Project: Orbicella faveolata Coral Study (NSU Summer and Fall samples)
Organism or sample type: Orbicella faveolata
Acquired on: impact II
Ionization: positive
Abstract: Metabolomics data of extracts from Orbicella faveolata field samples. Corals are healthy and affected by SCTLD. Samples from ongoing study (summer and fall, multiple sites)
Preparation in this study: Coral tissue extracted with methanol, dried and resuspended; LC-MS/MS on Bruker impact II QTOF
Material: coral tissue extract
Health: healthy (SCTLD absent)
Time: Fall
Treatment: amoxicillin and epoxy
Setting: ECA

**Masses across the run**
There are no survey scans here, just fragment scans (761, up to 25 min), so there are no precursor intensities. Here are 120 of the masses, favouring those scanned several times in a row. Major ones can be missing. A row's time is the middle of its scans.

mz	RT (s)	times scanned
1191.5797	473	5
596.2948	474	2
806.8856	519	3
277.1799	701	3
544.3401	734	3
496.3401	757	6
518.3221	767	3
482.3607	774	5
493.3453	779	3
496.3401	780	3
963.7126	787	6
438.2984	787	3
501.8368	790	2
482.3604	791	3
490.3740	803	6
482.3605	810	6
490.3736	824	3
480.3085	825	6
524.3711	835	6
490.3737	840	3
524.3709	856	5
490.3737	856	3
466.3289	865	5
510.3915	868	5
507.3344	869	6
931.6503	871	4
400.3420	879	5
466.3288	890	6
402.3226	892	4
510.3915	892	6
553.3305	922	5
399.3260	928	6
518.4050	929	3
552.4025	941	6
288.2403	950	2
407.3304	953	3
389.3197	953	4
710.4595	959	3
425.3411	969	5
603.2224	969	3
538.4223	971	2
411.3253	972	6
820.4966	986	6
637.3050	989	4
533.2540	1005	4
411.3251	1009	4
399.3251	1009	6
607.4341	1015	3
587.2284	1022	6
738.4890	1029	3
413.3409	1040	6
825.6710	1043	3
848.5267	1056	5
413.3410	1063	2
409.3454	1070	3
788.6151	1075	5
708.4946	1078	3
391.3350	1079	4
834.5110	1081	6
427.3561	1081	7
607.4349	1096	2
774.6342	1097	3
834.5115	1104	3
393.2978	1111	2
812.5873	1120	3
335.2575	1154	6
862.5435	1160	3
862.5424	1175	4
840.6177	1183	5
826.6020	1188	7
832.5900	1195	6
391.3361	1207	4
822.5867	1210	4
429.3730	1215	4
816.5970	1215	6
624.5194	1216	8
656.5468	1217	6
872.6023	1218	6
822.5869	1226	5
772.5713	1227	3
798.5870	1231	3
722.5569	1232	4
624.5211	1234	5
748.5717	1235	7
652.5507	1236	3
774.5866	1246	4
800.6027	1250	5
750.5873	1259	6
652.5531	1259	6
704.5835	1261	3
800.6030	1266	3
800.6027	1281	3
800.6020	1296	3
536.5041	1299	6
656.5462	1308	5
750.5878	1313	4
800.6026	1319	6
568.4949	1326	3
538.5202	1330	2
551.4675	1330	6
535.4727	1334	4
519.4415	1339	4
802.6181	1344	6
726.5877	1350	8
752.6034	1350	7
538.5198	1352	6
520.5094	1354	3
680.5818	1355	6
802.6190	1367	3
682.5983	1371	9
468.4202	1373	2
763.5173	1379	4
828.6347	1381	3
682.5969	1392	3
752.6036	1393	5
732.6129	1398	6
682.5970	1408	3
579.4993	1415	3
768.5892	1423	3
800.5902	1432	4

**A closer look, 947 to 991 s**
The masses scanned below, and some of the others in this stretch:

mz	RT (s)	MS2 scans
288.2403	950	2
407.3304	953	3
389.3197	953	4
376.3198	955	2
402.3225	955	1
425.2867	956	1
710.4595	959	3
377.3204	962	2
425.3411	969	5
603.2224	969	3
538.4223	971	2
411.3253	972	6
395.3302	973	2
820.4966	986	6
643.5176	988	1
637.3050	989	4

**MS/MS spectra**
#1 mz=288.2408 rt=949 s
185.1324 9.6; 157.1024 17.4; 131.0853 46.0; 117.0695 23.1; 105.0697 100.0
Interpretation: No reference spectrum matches. No confident formula.

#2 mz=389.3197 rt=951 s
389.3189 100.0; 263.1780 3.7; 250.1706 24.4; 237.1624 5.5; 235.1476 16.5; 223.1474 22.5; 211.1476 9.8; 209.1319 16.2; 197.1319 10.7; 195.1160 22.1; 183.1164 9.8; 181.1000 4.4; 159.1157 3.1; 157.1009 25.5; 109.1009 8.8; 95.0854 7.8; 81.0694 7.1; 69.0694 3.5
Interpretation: Best ion formula, uncertain: C29H41+. Another ion of the same compound would help confirm this. (p = 0.74).
Peaks: 69.0694 = C5H9+; 81.0694 = C6H9+; 95.0854 = C7H11+; 109.1009 = C8H13+; 157.1009 = C12H13+; 159.1157 = C12H15+; 181.1000 = C14H13+; 183.1164 = C14H15+; 195.1160 = C15H15+; 197.1319 = C15H17+; 209.1319 = C16H17+; 211.1476 = C16H19+; 223.1474 = C17H19+; 235.1476 = C18H19+; 237.1624 = C18H21+; 250.1706 = C19H22+•; 263.1780 = C20H23+; 389.3189 = C29H41+ precursor

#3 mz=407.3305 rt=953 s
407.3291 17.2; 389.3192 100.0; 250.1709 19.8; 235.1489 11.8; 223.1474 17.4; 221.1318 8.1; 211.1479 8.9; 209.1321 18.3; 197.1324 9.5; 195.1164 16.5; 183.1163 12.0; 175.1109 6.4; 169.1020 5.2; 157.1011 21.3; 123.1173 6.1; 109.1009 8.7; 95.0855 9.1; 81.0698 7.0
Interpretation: Best ion formula, uncertain: C29H43O+. (p = 0.78). Likely class: Steroids and steroid derivatives.
Peaks: 81.0698 = C6H9+; 95.0855 = C7H11+; 109.1009 = C8H13+; 123.1173 = C9H15+; 157.1011 = C12H13+; 175.1109 = C12H15O+; 183.1163 = C14H15+; 195.1164 = C15H15+; 197.1324 = C15H17+; 209.1321 = C16H17+; 211.1479 = C16H19+; 221.1318 = C17H17+; 223.1474 = C17H19+; 235.1489 = C18H19+; 250.1709 = C19H22+•; 389.3192 = C29H41+; 407.3291 = C29H43O+ precursor

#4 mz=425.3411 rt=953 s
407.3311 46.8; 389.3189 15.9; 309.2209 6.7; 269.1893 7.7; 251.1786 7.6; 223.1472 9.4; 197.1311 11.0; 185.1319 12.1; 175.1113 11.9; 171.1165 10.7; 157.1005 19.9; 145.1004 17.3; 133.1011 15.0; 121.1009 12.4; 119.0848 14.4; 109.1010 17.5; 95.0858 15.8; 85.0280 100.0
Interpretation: Composition C29H45O2+; not identified further. (p = 0.98). Likely class: Steroids and steroid derivatives.
Peaks: 85.0280 = C4H5O2+; 95.0858 = C7H11+; 109.1010 = C8H13+; 119.0848 = C9H11+; 121.1009 = C9H13+; 133.1011 = C10H13+; 145.1004 = C11H13+; 157.1005 = C12H13+; 171.1165 = C13H15+; 175.1113 = C12H15O+; 185.1319 = C14H17+; 197.1311 = C15H17+; 223.1472 = C17H19+; 251.1786 = C19H23+; 269.1893 = C19H25O+; 309.2209 = C22H29O+; 389.3189 = C29H41+; 407.3311 = C29H43O+

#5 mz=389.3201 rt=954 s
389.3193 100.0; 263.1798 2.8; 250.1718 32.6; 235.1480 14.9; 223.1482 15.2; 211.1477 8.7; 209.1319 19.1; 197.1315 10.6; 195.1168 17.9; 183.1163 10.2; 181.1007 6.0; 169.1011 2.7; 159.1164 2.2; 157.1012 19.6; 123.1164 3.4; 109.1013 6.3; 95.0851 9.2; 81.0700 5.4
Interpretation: Best ion formula, uncertain: C29H41+. Another ion of the same compound would help confirm this. (p = 0.75).
Peaks: 81.0700 = C6H9+; 95.0851 = C7H11+; 109.1013 = C8H13+; 123.1164 = C9H15+; 157.1012 = C12H13+; 159.1164 = C12H15+; 169.1011 = C13H13+; 181.1007 = C14H13+; 183.1163 = C14H15+; 195.1168 = C15H15+; 197.1315 = C15H17+; 209.1319 = C16H17+; 211.1477 = C16H19+; 223.1482 = C17H19+; 235.1480 = C18H19+; 250.1718 = C19H22+•; 263.1798 = C20H23+; 389.3193 = C29H41+ precursor

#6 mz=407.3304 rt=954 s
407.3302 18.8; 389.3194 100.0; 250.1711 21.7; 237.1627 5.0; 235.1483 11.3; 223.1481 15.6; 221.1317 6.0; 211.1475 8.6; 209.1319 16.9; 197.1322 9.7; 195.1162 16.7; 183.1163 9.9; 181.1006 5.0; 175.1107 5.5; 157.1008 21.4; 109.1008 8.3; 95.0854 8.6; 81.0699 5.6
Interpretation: Best ion formula, uncertain: C29H43O+. (p = 0.78). Likely class: Steroids and steroid derivatives.
Peaks: 81.0699 = C6H9+; 95.0854 = C7H11+; 109.1008 = C8H13+; 157.1008 = C12H13+; 175.1107 = C12H15O+; 181.1006 = C14H13+; 183.1163 = C14H15+; 195.1162 = C15H15+; 197.1322 = C15H17+; 209.1319 = C16H17+; 211.1475 = C16H19+; 221.1317 = C17H17+; 223.1481 = C17H19+; 235.1483 = C18H19+; 237.1627 = C18H21+; 250.1711 = C19H22+•; 389.3194 = C29H41+; 407.3302 = C29H43O+ precursor

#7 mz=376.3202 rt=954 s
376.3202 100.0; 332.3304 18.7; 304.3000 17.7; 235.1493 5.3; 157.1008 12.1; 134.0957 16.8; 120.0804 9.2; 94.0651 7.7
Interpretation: Composition C24H42NO2+; not identified further. (p = 0.99).
Peaks: 94.0651 = C6H8N+; 120.0804 = C8H10N+; 134.0957 = C9H12N+; 157.1008 = C12H13+; 304.3000 = C21H38N+; 332.3304 = C23H42N+; 376.3202 = C24H42NO2+ precursor
Ranked candidates for C24H41NO2 [M+H]+: 21% ethyl 4-(pentadecylamino)benzoate, CCCCCCCCCCCCCCCNc1ccc(C(=O)OCC)cc1; 7% 4-(heptadecylamino)benzoic acid, CCCCCCCCCCCCCCCCCNc1ccc(C(=O)O)cc1; 3% CCCCCCCCCCCCCCCNC(Cc1ccccc1)C(=O)O; 69% something else

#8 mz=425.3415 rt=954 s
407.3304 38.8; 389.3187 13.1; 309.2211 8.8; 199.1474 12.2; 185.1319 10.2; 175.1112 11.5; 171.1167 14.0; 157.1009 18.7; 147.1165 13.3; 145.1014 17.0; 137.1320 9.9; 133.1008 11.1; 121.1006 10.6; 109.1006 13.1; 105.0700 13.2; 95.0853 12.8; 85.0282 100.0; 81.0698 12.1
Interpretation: Composition C29H45O2+; not identified further. (p = 0.98). Likely class: Steroids and steroid derivatives.
Peaks: 81.0698 = C6H9+; 85.0282 = C4H5O2+; 95.0853 = C7H11+; 105.0700 = C8H9+; 109.1006 = C8H13+; 121.1006 = C9H13+; 133.1008 = C10H13+; 137.1320 = C10H17+; 145.1014 = C11H13+; 147.1165 = C11H15+; 157.1009 = C12H13+; 171.1167 = C13H15+; 175.1112 = C12H15O+; 185.1319 = C14H17+; 199.1474 = C15H19+; 309.2211 = C22H29O+; 389.3187 = C29H41+; 407.3304 = C29H43O+

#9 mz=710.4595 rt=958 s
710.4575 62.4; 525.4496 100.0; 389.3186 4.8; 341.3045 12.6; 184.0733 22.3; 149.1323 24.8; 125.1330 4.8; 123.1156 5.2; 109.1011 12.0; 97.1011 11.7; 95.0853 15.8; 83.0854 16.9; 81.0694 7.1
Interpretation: Tentatively the lipid PS 29:0;O (C35H68NO11P, [M+H]+). (p = 0.56).
Peaks: 81.0694 = C6H9+; 83.0854 = C6H11+; 95.0853 = C7H11+; 97.1011 = C7H13+; 109.1011 = C8H13+; 125.1330 = C9H17+; 149.1323 = C11H17+; 341.3045 = C21H41O3+; 525.4496 = C32H61O5+; 710.4575 = C35H69NO11P+ precursor

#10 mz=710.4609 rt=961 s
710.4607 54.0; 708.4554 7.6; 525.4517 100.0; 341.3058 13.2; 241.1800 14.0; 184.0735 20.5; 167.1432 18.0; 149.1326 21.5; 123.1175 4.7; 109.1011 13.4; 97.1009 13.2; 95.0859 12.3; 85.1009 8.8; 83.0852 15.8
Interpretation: Tentatively the lipid PS 29:0;O (C35H68NO11P, [M+H]+). (p = 0.57).
Peaks: 83.0852 = C6H11+; 85.1009 = C6H13+; 95.0859 = C7H11+; 97.1009 = C7H13+; 109.1011 = C8H13+; 123.1175 = C9H15+; 149.1326 = C11H17+; 167.1432 = C11H19O+; 241.1800 = C14H25O3+; 341.3058 = C21H41O3+; 525.4517 = C32H61O5+

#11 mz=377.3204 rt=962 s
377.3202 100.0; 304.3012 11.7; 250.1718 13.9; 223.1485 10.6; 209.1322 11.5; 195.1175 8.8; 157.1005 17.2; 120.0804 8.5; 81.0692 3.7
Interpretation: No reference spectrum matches. No confident formula. By mass alone: 157.1005 C12H13+, 120.0804 C8H10N+, 81.0692 C6H9+.

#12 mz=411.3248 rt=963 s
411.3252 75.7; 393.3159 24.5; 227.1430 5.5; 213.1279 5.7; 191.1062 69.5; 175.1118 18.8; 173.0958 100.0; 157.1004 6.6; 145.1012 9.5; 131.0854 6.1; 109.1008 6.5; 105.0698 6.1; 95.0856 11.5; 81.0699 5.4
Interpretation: Composition C28H43O2+; not identified further. (p = 1.00). Likely class: Steroids and steroid derivatives.
Peaks: 81.0699 = C6H9+; 95.0856 = C7H11+; 105.0698 = C8H9+; 109.1008 = C8H13+; 131.0854 = C10H11+; 145.1012 = C11H13+; 157.1004 = C12H13+; 173.0958 = C12H13O+; 175.1118 = C12H15O+; 191.1062 = C12H15O2+; 213.1279 = C15H17O+; 227.1430 = C16H19O+; 393.3159 = C28H41O+; 411.3252 = C28H43O2+ precursor

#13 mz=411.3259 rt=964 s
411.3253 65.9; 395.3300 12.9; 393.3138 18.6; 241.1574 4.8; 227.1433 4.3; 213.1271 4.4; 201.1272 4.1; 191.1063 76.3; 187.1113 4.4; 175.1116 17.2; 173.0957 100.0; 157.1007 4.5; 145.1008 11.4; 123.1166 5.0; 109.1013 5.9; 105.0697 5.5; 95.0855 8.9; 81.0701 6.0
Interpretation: Composition C28H43O2+; not identified further. (p = 1.00). Likely class: Steroids and steroid derivatives.
Peaks: 81.0701 = C6H9+; 95.0855 = C7H11+; 105.0697 = C8H9+; 109.1013 = C8H13+; 123.1166 = C9H15+; 145.1008 = C11H13+; 157.1007 = C12H13+; 173.0957 = C12H13O+; 175.1116 = C12H15O+; 187.1113 = C13H15O+; 191.1063 = C12H15O2+; 201.1272 = C14H17O+; 213.1271 = C15H17O+; 227.1433 = C16H19O+; 241.1574 = C17H21O+; 393.3138 = C28H41O+; 411.3253 = C28H43O2+ precursor

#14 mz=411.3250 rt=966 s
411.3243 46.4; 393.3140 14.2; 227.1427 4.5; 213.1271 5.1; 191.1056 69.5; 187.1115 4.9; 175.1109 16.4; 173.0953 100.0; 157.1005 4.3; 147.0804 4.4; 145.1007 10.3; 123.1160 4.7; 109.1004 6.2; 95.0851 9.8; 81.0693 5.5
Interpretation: Composition C28H43O2+; not identified further. (p = 1.00). Likely class: Steroids and steroid derivatives.
Peaks: 81.0693 = C6H9+; 95.0851 = C7H11+; 109.1004 = C8H13+; 123.1160 = C9H15+; 145.1007 = C11H13+; 147.0804 = C10H11O+; 157.1005 = C12H13+; 173.0953 = C12H13O+; 175.1109 = C12H15O+; 187.1115 = C13H15O+; 191.1056 = C12H15O2+; 213.1271 = C15H17O+; 227.1427 = C16H19O+; 393.3140 = C28H41O+; 411.3243 = C28H43O2+ precursor

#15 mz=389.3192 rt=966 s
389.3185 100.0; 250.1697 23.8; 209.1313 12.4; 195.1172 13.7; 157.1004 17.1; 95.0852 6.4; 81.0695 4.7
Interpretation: Best ion formula, uncertain: C29H41+. May be an in-source fragment. (p = 0.74).
Peaks: 81.0695 = C6H9+; 95.0852 = C7H11+; 157.1004 = C12H13+; 195.1172 = C15H15+; 209.1313 = C16H17+; 389.3185 = C29H41+ precursor

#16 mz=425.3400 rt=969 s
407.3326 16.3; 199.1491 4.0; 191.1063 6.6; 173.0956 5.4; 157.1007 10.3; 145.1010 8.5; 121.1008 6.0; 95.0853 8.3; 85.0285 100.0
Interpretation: Composition C29H45O2+; not identified further. (p = 0.96).
Peaks: 85.0285 = C4H5O2+; 95.0853 = C7H11+; 121.1008 = C9H13+; 145.1010 = C11H13+; 157.1007 = C12H13+; 173.0956 = C12H13O+; 191.1063 = C12H15O2+; 407.3326 = C29H43O+

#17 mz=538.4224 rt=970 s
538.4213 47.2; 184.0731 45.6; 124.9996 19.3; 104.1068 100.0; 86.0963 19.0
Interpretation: Likely formula C28H60NO6P ([M+H]+, ion C28H61NO6P+). (p = 0.88). Likely class: Glycerophospholipids.
Peaks: 86.0963 = C5H12N+; 104.1068 = C5H14NO+; 124.9996 = C2H6O4P+; 538.4213 = C28H61NO6P+ precursor

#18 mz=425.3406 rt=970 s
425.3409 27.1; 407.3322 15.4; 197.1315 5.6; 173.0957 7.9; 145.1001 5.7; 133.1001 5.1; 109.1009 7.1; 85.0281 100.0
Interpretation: Best ion formula, uncertain: C29H45O2+. (p = 0.63). Likely class: Steroids and steroid derivatives.
Peaks: 85.0281 = C4H5O2+; 109.1009 = C8H13+; 133.1001 = C10H13+; 145.1001 = C11H13+; 173.0957 = C12H13O+; 197.1315 = C15H17+; 407.3322 = C29H43O+; 425.3409 = C29H45O2+ precursor

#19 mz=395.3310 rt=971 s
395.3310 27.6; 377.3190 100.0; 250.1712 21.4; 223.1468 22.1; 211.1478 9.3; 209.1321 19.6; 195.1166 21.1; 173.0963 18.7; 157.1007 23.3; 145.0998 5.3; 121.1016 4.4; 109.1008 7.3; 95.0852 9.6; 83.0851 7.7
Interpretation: Composition C28H43O+; not identified further. (p = 1.00).
Peaks: 83.0851 = C6H11+; 95.0852 = C7H11+; 109.1008 = C8H13+; 121.1016 = C9H13+; 157.1007 = C12H13+; 173.0963 = C12H13O+; 195.1166 = C15H15+; 209.1321 = C16H17+; 211.1478 = C16H19+; 223.1468 = C17H19+; 250.1712 = C19H22+•; 377.3190 = C28H41+; 395.3310 = C28H43O+ precursor

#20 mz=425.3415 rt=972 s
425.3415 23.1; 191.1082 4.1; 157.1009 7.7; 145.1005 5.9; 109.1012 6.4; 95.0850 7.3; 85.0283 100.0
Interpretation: Best ion formula, uncertain: C29H45O2+. (p = 0.63). Likely class: Steroids and steroid derivatives.
Peaks: 85.0283 = C4H5O2+; 95.0850 = C7H11+; 109.1012 = C8H13+; 145.1005 = C11H13+; 157.1009 = C12H13+; 425.3415 = C29H45O2+ precursor

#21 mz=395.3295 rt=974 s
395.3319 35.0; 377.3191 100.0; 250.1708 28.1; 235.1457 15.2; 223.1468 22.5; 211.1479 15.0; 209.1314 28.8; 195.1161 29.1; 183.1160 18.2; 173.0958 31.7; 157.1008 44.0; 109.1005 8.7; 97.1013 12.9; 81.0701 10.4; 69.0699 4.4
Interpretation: Composition C28H43O+; not identified further. (p = 1.00).
Peaks: 69.0699 = C5H9+; 81.0701 = C6H9+; 97.1013 = C7H13+; 109.1005 = C8H13+; 157.1008 = C12H13+; 173.0958 = C12H13O+; 183.1160 = C14H15+; 195.1161 = C15H15+; 209.1314 = C16H17+; 211.1479 = C16H19+; 223.1468 = C17H19+; 250.1708 = C19H22+•; 377.3191 = C28H41+; 395.3319 = C28H43O+ precursor

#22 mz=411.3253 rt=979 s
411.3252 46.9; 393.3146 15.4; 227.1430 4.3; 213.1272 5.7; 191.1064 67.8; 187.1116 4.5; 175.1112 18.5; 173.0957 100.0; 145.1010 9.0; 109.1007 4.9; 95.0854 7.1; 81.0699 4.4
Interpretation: Composition C28H43O2+; not identified further. (p = 1.00). Likely class: Steroids and steroid derivatives.
Peaks: 81.0699 = C6H9+; 95.0854 = C7H11+; 109.1007 = C8H13+; 145.1010 = C11H13+; 173.0957 = C12H13O+; 175.1112 = C12H15O+; 187.1116 = C13H15O+; 191.1064 = C12H15O2+; 213.1272 = C15H17O+; 227.1430 = C16H19O+; 393.3146 = C28H41O+; 411.3252 = C28H43O2+ precursor

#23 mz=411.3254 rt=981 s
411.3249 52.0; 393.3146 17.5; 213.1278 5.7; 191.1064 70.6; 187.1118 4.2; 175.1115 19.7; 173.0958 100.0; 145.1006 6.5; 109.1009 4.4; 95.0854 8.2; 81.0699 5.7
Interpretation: Composition C28H43O2+; not identified further. (p = 1.00). Likely class: Steroids and steroid derivatives.
Peaks: 81.0699 = C6H9+; 95.0854 = C7H11+; 109.1009 = C8H13+; 145.1006 = C11H13+; 173.0958 = C12H13O+; 175.1115 = C12H15O+; 187.1118 = C13H15O+; 191.1064 = C12H15O2+; 213.1278 = C15H17O+; 393.3146 = C28H41O+; 411.3249 = C28H43O2+ precursor

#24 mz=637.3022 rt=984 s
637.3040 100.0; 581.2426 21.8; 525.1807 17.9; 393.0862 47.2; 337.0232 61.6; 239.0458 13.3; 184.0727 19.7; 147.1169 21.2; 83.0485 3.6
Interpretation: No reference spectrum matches. Candidate ion formulas, none certain: C27H50NaO15+, score 0.40. By mass alone: 147.1169 C11H15+.

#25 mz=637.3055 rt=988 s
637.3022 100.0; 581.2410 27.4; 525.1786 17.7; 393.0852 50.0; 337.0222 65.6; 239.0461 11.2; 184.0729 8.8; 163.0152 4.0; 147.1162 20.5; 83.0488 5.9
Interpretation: Tentatively CC(C)(C)c1ccc(OP2(=O)OCC3(CO2)COP(=O)(Oc2ccc(C(C)(C)C)cc2C(C)(C)C)OC3)c(C(C)(C)C)c1 (C33H50O8P2, [M+H]+). (p = 0.63).
Peaks: 83.0488 = C5H7O+; 147.1162 = C11H15+; 163.0152 = C5H8O4P+; 239.0461 = C11H12O4P+; 337.0222 = C11H15O8P2+; 393.0852 = C15H23O8P2+; 525.1786 = C25H35O8P2+; 581.2410 = C29H43O8P2+; 637.3022 = C33H51O8P2+ precursor
Ranked candidates for C33H50O8P2 [M+H]+: 63% CC(C)(C)c1ccc(OP2(=O)OCC3(CO2)COP(=O)(Oc2ccc(C(C)(C)C)cc2C(C)(C)C)OC3)c(C(C)(C)C)c1; 37% something else

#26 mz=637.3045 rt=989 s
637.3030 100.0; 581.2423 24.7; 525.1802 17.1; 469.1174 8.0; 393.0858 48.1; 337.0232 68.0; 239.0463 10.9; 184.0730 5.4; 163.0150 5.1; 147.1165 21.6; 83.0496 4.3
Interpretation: Tentatively CC(C)(C)c1ccc(OP2(=O)OCC3(CO2)COP(=O)(Oc2ccc(C(C)(C)C)cc2C(C)(C)C)OC3)c(C(C)(C)C)c1 (C33H50O8P2, [M+H]+). (p = 0.63).
Peaks: 83.0496 = C5H7O+; 147.1165 = C11H15+; 163.0150 = C5H8O4P+; 239.0463 = C11H12O4P+; 337.0232 = C11H15O8P2+; 393.0858 = C15H23O8P2+; 469.1174 = C21H27O8P2+; 525.1802 = C25H35O8P2+; 581.2423 = C29H43O8P2+; 637.3030 = C33H51O8P2+ precursor
Ranked candidates for C33H50O8P2 [M+H]+: 63% CC(C)(C)c1ccc(OP2(=O)OCC3(CO2)COP(=O)(Oc2ccc(C(C)(C)C)cc2C(C)(C)C)OC3)c(C(C)(C)C)c1; 37% something else

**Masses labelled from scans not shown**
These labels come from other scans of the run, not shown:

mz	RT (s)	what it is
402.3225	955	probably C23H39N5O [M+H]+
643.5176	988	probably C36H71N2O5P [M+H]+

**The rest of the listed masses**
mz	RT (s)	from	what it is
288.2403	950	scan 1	not assigned
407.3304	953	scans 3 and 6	tentatively C29H43O+
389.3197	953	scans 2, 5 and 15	tentatively C29H41+
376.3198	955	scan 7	C24H42NO2+
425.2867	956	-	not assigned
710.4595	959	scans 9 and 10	tentatively PS 29:0;O, C35H68NO11P [M+H]+
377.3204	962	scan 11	not assigned
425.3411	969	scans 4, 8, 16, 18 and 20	C29H45O2+
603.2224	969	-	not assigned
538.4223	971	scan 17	probably C28H60NO6P [M+H]+
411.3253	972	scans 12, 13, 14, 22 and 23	C28H43O2+
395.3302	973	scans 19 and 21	C28H43O+
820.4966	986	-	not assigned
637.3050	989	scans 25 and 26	tentatively CC(C)(C)c1ccc(OP2(=O)OCC3(CO2)COP(=O)(Oc2ccc(C(C)(C)C)cc2C(C)(C)C)OC3)c(C(C)(C)C)c1, C33H50O8P2 [M+H]+, usually a lab contaminant